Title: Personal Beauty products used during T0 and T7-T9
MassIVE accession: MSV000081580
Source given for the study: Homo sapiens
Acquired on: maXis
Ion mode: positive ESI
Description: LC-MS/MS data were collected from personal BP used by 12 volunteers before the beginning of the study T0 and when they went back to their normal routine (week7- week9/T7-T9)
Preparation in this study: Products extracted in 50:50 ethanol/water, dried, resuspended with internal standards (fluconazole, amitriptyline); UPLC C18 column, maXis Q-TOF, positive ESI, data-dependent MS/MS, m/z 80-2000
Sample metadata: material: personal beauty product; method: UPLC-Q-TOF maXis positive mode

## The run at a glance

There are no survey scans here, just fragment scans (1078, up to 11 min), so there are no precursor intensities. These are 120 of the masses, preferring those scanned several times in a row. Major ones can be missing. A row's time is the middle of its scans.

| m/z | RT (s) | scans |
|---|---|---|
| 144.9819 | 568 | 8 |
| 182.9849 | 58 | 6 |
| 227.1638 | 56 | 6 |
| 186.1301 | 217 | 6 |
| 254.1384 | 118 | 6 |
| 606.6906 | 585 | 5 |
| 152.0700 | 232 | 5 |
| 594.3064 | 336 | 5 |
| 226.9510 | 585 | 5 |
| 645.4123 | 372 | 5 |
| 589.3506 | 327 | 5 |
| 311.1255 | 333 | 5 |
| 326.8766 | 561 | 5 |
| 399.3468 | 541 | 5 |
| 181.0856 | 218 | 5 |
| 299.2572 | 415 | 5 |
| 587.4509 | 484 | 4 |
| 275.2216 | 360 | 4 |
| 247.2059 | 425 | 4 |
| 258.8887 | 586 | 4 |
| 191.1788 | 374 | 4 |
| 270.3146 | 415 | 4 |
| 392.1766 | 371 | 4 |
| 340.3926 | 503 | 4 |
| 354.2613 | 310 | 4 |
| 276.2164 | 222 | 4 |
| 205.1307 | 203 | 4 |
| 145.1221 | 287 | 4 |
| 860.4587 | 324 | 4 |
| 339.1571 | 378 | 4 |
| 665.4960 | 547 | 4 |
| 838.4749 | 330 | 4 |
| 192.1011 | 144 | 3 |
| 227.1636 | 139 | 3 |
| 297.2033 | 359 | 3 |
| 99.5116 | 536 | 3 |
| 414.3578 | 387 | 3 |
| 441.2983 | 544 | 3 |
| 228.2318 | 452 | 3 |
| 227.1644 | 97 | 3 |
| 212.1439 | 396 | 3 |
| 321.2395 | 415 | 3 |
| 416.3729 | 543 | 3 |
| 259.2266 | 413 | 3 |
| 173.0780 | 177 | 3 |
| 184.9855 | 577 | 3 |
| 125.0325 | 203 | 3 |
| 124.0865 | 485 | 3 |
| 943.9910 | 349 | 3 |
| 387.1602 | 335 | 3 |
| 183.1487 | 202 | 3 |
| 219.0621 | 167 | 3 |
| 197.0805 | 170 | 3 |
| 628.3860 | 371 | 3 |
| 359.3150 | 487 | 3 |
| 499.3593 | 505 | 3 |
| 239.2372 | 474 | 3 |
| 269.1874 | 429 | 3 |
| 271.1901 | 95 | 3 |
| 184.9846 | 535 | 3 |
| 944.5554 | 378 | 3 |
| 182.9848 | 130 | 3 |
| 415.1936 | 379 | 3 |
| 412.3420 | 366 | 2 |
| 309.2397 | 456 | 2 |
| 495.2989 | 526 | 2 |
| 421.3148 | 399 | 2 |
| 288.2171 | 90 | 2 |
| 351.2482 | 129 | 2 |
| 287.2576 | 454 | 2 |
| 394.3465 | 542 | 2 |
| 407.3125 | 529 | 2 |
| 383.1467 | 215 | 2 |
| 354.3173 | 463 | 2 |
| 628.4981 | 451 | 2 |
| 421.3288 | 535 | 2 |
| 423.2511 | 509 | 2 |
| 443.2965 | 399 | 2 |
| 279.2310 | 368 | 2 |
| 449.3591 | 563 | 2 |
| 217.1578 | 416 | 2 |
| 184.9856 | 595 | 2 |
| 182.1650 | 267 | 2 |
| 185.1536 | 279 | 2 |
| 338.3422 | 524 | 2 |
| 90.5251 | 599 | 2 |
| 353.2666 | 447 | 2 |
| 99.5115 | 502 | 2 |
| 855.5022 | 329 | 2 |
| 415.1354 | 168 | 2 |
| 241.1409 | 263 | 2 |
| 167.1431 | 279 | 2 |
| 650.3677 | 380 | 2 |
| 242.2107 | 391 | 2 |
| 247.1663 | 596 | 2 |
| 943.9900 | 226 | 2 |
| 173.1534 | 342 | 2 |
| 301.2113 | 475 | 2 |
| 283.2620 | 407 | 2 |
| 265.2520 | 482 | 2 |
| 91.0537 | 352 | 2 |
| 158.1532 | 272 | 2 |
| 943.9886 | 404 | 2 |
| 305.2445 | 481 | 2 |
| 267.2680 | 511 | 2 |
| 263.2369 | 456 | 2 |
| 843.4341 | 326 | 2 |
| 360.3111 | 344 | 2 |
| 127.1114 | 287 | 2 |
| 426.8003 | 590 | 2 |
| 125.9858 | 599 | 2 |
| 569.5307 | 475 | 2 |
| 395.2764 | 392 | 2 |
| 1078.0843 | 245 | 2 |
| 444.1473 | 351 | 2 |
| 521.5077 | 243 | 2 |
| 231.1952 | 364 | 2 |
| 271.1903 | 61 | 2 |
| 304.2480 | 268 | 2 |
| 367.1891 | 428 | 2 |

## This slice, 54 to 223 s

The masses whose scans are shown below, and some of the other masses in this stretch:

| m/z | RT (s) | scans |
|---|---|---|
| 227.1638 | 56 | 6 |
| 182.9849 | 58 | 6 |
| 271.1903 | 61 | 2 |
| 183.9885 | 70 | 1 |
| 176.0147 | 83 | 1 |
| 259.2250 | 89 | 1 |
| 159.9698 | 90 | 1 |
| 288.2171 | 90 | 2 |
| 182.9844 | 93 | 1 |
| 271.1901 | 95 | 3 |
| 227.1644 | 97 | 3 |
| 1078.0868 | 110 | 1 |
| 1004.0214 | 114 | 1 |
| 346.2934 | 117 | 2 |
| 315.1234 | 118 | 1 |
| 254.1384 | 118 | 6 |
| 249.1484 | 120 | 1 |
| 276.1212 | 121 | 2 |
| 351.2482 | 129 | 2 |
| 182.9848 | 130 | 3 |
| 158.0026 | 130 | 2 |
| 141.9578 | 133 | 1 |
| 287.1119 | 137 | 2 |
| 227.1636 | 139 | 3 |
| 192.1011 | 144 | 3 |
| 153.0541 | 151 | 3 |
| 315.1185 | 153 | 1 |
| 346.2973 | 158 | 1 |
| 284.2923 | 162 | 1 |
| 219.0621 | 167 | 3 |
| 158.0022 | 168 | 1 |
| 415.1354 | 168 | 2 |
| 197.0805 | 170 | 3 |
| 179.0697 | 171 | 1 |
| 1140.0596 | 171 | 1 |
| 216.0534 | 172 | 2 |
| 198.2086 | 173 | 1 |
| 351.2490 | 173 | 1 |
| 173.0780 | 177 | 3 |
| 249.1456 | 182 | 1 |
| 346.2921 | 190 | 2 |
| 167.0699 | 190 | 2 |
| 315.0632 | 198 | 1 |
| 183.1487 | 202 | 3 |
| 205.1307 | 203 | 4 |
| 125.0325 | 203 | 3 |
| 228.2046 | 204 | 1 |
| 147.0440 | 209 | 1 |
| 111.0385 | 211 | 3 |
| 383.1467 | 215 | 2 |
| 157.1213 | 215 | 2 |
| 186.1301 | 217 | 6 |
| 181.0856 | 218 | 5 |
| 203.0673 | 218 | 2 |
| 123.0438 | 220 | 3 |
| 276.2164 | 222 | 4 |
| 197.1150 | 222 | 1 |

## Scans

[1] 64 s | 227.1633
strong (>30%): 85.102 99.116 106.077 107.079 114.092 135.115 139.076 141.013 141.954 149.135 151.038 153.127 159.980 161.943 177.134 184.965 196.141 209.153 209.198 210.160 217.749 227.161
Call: Mass differences fit H2O to 209.153. Low-mass fragments fit 99.116 C7H15+, 85.102 C6H13+. No confident formula. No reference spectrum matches.

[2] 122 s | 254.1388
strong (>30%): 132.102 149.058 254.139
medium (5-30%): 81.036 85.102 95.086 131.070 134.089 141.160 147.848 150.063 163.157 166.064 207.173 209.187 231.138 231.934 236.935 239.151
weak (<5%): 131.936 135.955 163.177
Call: Tentative composition C13H20NO4+. This spectrum alone may not be enough to confirm it.

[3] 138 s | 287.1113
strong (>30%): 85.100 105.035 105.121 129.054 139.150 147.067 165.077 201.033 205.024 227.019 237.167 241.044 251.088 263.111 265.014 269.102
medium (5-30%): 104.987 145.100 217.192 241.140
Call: Mass differences fit H2O to 269.102, 2 H2O to 251.088. Low-mass fragments fit 85.100 C6H13+. No confident formula. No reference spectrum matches.

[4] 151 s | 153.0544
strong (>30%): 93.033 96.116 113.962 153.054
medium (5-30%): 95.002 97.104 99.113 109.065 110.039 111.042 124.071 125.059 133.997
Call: Mass differences fit CO to 125.059, CO2 to 109.065, C2H4O2 to 93.033. Assigned product ions: 125.059 C7H9O2+, 109.065 C7H9O+, 93.033 C6H5O+. Ion C8H9O3+, likely [M+H]+ of C8H8O3; structure open.

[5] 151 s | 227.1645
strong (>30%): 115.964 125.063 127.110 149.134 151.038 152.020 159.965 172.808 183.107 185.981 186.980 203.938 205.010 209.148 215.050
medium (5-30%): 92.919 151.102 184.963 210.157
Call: The ion is C13H23O3+. A better scan would help confirm this. Much of the strong signal is not assigned to this ion.

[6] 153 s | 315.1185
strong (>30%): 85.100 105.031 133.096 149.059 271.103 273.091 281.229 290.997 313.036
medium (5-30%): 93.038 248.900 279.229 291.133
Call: Low-mass fragments fit 133.096 C5H13N2O2+, 85.100 C6H13+. No confident formula. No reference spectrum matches.

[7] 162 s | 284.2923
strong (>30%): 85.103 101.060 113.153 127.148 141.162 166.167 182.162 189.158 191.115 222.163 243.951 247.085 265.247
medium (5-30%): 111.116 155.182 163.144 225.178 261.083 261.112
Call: Tentative composition C18H38NO+. A better scan would help confirm this. Much of the strong signal is not assigned to this ion.

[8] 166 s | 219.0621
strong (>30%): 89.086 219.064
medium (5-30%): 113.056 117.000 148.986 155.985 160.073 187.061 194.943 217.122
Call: The ion is C10H12NaO4+. Another ion of the same compound would help confirm this.

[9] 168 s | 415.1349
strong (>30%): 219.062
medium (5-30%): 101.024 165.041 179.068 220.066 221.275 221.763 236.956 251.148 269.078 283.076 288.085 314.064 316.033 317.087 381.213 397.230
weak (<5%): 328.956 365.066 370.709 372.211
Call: Mass differences fit C6H10O4 to 269.078. Tentatively 2,3-dihydroxypropyl benzoate, O=C(OCC(O)CO)c1ccccc1 (C10H12O4, [2M+Na]+). Another ion of the same compound would help confirm this.

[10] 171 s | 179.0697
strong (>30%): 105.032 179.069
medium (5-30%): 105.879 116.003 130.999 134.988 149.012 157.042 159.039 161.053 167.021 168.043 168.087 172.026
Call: Comes out with scan 9, and the two masses fit one molecule, C10H12O4, as [2M+Na]+ there and [M+H-H2O]+ here. So this ion is probably C10H11O3+.

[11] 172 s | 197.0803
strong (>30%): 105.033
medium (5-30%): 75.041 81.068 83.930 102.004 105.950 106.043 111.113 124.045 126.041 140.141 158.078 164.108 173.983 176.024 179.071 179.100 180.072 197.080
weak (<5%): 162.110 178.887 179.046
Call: Appears at about the same time as scan 9, and together they fit one molecule, C10H12O4, as [2M+Na]+ there and [M+H]+ here. Tentatively 2,3-dihydroxypropyl benzoate, O=C(OCC(O)CO)c1ccccc1 (C10H12O4, [M+H]+). A better scan would help confirm this.
Structure candidates for C10H12O4 [M+H]+, most likely first:
  2,3-dihydroxypropyl benzoate, O=C(OCC(O)CO)c1ccccc1 65%
  something else 35%

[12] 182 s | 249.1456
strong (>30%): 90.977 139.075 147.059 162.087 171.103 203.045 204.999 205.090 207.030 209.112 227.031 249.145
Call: Tentative composition C13H22NaO3+. Another ion of the same compound would help confirm this. Much of the strong signal is not assigned to this ion.

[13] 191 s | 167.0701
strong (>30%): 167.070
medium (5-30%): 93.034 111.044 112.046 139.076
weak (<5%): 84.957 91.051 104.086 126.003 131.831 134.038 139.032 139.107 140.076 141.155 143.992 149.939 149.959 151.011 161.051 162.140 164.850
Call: Ion C9H11O3+, likely [M+H]+ of C9H10O3; structure open.

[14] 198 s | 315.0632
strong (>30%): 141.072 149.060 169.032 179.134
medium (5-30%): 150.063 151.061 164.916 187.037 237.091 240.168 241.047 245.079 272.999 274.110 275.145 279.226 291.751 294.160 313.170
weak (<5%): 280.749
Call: [M+H]+ of C15H10F4O3, probably COc1ccc(C=O)cc1COc1c(F)c(F)cc(F)c1F. Much of the strong signal is not assigned to this ion.

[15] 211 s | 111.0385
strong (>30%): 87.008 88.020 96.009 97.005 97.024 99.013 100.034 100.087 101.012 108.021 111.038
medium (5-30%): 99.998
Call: No confident formula. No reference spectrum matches.

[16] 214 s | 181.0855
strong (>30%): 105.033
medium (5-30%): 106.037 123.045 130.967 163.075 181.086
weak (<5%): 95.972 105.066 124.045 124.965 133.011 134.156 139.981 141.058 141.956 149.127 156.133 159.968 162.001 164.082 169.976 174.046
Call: Mass differences fit H2O to 163.075. Ion C10H13O3+, likely [M+H]+ of C10H12O3; structure open. A better scan would help confirm this.
Structure candidates for C10H12O3 [M+H]+, most likely first:
  1-hydroxypropan-2-yl benzoate, CC(CO)OC(=O)c1ccccc1 13%
  2-hydroxypropyl benzoate, CC(O)COC(=O)c1ccccc1 12%
  3-hydroxypropyl benzoate, O=C(OCCCO)c1ccccc1 3%
  something else 72%

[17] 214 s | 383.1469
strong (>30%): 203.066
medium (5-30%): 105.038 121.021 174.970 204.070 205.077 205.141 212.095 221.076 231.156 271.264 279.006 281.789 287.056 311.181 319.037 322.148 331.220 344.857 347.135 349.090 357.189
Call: Elutes with scan 16, and together they fit one molecule, C10H12O3, as [M+H]+ there and [2M+Na]+ here. So this ion is probably C20H24NaO6+.

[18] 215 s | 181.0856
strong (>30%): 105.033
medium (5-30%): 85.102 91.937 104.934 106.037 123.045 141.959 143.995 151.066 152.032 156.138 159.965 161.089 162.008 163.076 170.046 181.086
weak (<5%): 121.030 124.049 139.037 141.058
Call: Ion C10H13O3+, likely [M+H]+ of C10H12O3; structure open. A better scan would help confirm this.
Structure candidates for C10H12O3 [M+H]+, most likely first:
  1-hydroxypropan-2-yl benzoate, CC(CO)OC(=O)c1ccccc1 13%
  2-hydroxypropyl benzoate, CC(O)COC(=O)c1ccccc1 12%
  3-hydroxypropyl benzoate, O=C(OCCCO)c1ccccc1 3%
  something else 72%

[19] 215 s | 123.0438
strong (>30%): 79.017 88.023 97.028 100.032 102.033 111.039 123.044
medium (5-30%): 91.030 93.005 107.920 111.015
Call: Tentative composition C7H7O2+. Possibly formed in the source. Much of the strong signal is not assigned to this ion.

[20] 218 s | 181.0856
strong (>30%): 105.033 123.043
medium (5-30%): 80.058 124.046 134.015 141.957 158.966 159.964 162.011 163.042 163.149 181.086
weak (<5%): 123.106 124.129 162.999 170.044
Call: Fragment formulas: 123.043 C7H7O2+, 105.033 C7H5O+. Ion C10H13O3+, likely [M+H]+ of C10H12O3; structure open.
Structure candidates for C10H12O3 [M+H]+, most likely first:
  1-hydroxypropan-2-yl benzoate, CC(CO)OC(=O)c1ccccc1 14%
  2-hydroxypropyl benzoate, CC(O)COC(=O)c1ccccc1 13%
  3-hydroxypropyl benzoate, O=C(OCCCO)c1ccccc1 4%
  something else 69%

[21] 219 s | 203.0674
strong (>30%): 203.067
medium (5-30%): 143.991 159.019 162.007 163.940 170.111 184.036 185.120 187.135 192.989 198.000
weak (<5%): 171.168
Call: Appears at about the same time as scan 16, and the two masses fit one molecule, C10H12O3, as [M+H]+ there and [M+Na]+ here. The ion is then C10H12NaO3+.

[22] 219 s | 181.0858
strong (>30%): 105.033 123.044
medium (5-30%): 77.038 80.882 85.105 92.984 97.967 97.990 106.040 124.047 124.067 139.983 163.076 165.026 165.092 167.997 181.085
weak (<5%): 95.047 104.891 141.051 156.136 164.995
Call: Mass differences fit H2O to 163.076. Ion C10H13O3+, likely [M+H]+ of C10H12O3; structure open. A better scan would help confirm this.
Structure candidates for C10H12O3 [M+H]+, most likely first:
  1-hydroxypropan-2-yl benzoate, CC(CO)OC(=O)c1ccccc1 13%
  2-hydroxypropyl benzoate, CC(O)COC(=O)c1ccccc1 12%
  3-hydroxypropyl benzoate, O=C(OCCCO)c1ccccc1 3%
  something else 72%

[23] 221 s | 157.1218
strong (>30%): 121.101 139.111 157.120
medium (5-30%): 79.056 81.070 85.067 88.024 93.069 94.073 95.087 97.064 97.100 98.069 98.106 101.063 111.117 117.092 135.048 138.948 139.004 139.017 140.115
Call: Mass differences fit H2O to 139.111, 2 H2O to 121.101, CH2O2 to 111.117, C2H4O2 to 97.100. Low-mass fragments fit 117.092 C6H13O2+, 111.117 C8H15+, 97.100 C7H13+, 95.087 C7H11+. Tentative formulas, best first: C9H17O2+, score 0.93. If right, neutral C9H16O2, [M+H]+. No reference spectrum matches.

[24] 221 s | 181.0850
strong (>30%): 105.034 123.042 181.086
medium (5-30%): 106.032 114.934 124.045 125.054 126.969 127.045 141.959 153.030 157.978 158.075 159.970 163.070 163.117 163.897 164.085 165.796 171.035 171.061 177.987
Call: The ion is C10H13O3+. A better scan would help confirm this. Much of the strong signal is not assigned to this ion.

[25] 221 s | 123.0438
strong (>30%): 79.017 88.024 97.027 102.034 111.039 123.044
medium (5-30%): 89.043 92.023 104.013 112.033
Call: Tentative composition C7H7O2+. Possibly formed in the source. Much of the strong signal is not assigned to this ion.

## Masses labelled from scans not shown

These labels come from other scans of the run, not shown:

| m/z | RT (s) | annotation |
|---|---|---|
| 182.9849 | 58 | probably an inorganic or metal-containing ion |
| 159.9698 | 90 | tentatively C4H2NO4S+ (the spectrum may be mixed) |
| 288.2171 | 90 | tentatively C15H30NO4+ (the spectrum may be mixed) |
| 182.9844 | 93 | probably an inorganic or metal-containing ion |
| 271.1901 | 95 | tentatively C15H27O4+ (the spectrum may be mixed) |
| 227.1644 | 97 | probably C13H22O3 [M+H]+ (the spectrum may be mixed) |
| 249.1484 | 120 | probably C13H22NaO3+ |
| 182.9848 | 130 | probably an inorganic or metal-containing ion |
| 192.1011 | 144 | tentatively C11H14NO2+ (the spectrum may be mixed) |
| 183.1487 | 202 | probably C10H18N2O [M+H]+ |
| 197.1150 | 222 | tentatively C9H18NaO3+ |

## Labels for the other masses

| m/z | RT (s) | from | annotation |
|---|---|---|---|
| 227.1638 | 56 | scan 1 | no label |
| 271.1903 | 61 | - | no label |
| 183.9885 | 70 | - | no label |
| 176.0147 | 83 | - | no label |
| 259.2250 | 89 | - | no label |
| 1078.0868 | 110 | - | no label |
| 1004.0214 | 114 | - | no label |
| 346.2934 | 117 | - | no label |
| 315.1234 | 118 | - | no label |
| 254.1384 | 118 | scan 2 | tentatively C13H20NO4+ |
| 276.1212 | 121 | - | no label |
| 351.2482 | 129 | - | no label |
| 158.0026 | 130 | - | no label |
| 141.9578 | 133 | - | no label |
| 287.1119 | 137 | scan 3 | no label |
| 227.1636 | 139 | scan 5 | probably C13H23O3+ (the spectrum may be mixed) |
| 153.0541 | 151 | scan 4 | probably C8H8O3 [M+H]+ |
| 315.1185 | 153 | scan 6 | no label |
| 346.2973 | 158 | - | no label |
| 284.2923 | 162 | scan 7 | tentatively C18H38NO+ (the spectrum may be mixed) |
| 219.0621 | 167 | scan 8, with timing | probably [M+Na]+ of the molecule that gives 197.0805 (tentatively 2,3-dihydroxypropyl benzoate) |
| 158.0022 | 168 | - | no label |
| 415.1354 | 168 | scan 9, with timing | probably [2M+Na]+ of the molecule that gives 197.0805 (tentatively 2,3-dihydroxypropyl benzoate) |
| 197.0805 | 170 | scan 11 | tentatively 2,3-dihydroxypropyl benzoate, C10H12O4 [M+H]+ |
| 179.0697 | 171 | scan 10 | probably C10H11O3+ |
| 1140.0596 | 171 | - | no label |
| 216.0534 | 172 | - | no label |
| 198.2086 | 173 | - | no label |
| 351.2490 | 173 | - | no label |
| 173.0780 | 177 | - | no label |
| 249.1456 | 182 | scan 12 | tentatively C13H22NaO3+ (the spectrum may be mixed) |
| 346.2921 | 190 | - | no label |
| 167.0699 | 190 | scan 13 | probably C9H10O3 [M+H]+ |
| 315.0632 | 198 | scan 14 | likely COc1ccc(C=O)cc1COc1c(F)c(F)cc(F)c1F, C15H10F4O3 [M+H]+ (the spectrum may be mixed) |
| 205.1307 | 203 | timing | probably [M+Na]+ of the molecule that gives 183.1487 (C10H18N2O) |
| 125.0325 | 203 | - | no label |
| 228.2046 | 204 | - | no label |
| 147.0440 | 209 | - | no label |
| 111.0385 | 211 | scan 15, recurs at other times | no label (perhaps background, or a peak's tail) |
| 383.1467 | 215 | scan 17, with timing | probably [2M+Na]+ of the molecule that gives 181.0856 (C10H12O3) |
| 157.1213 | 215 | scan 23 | no label |
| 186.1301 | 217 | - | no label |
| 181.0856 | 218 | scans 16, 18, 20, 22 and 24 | probably C10H12O3 [M+H]+ |
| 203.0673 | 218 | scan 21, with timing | probably [M+Na]+ of the molecule that gives 181.0856 (C10H12O3) |
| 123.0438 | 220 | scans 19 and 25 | tentatively C7H7O2+ (the spectrum may be mixed) |
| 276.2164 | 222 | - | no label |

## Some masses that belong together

- At 170 s, 3 masses probably come from one molecule, tentatively 2,3-dihydroxypropyl benzoate (C10H12O4): 197.0805 [M+H]+, 219.0621 [M+Na]+ and 415.1354 [2M+Na]+.
- At 202 s, 2 masses probably come from one molecule, C10H18N2O: 183.1487 [M+H]+ and 205.1307 [M+Na]+.
- At 218 s, 3 masses probably come from one molecule, C10H12O3: 181.0856 [M+H]+, 203.0673 [M+Na]+ and 383.1467 [2M+Na]+.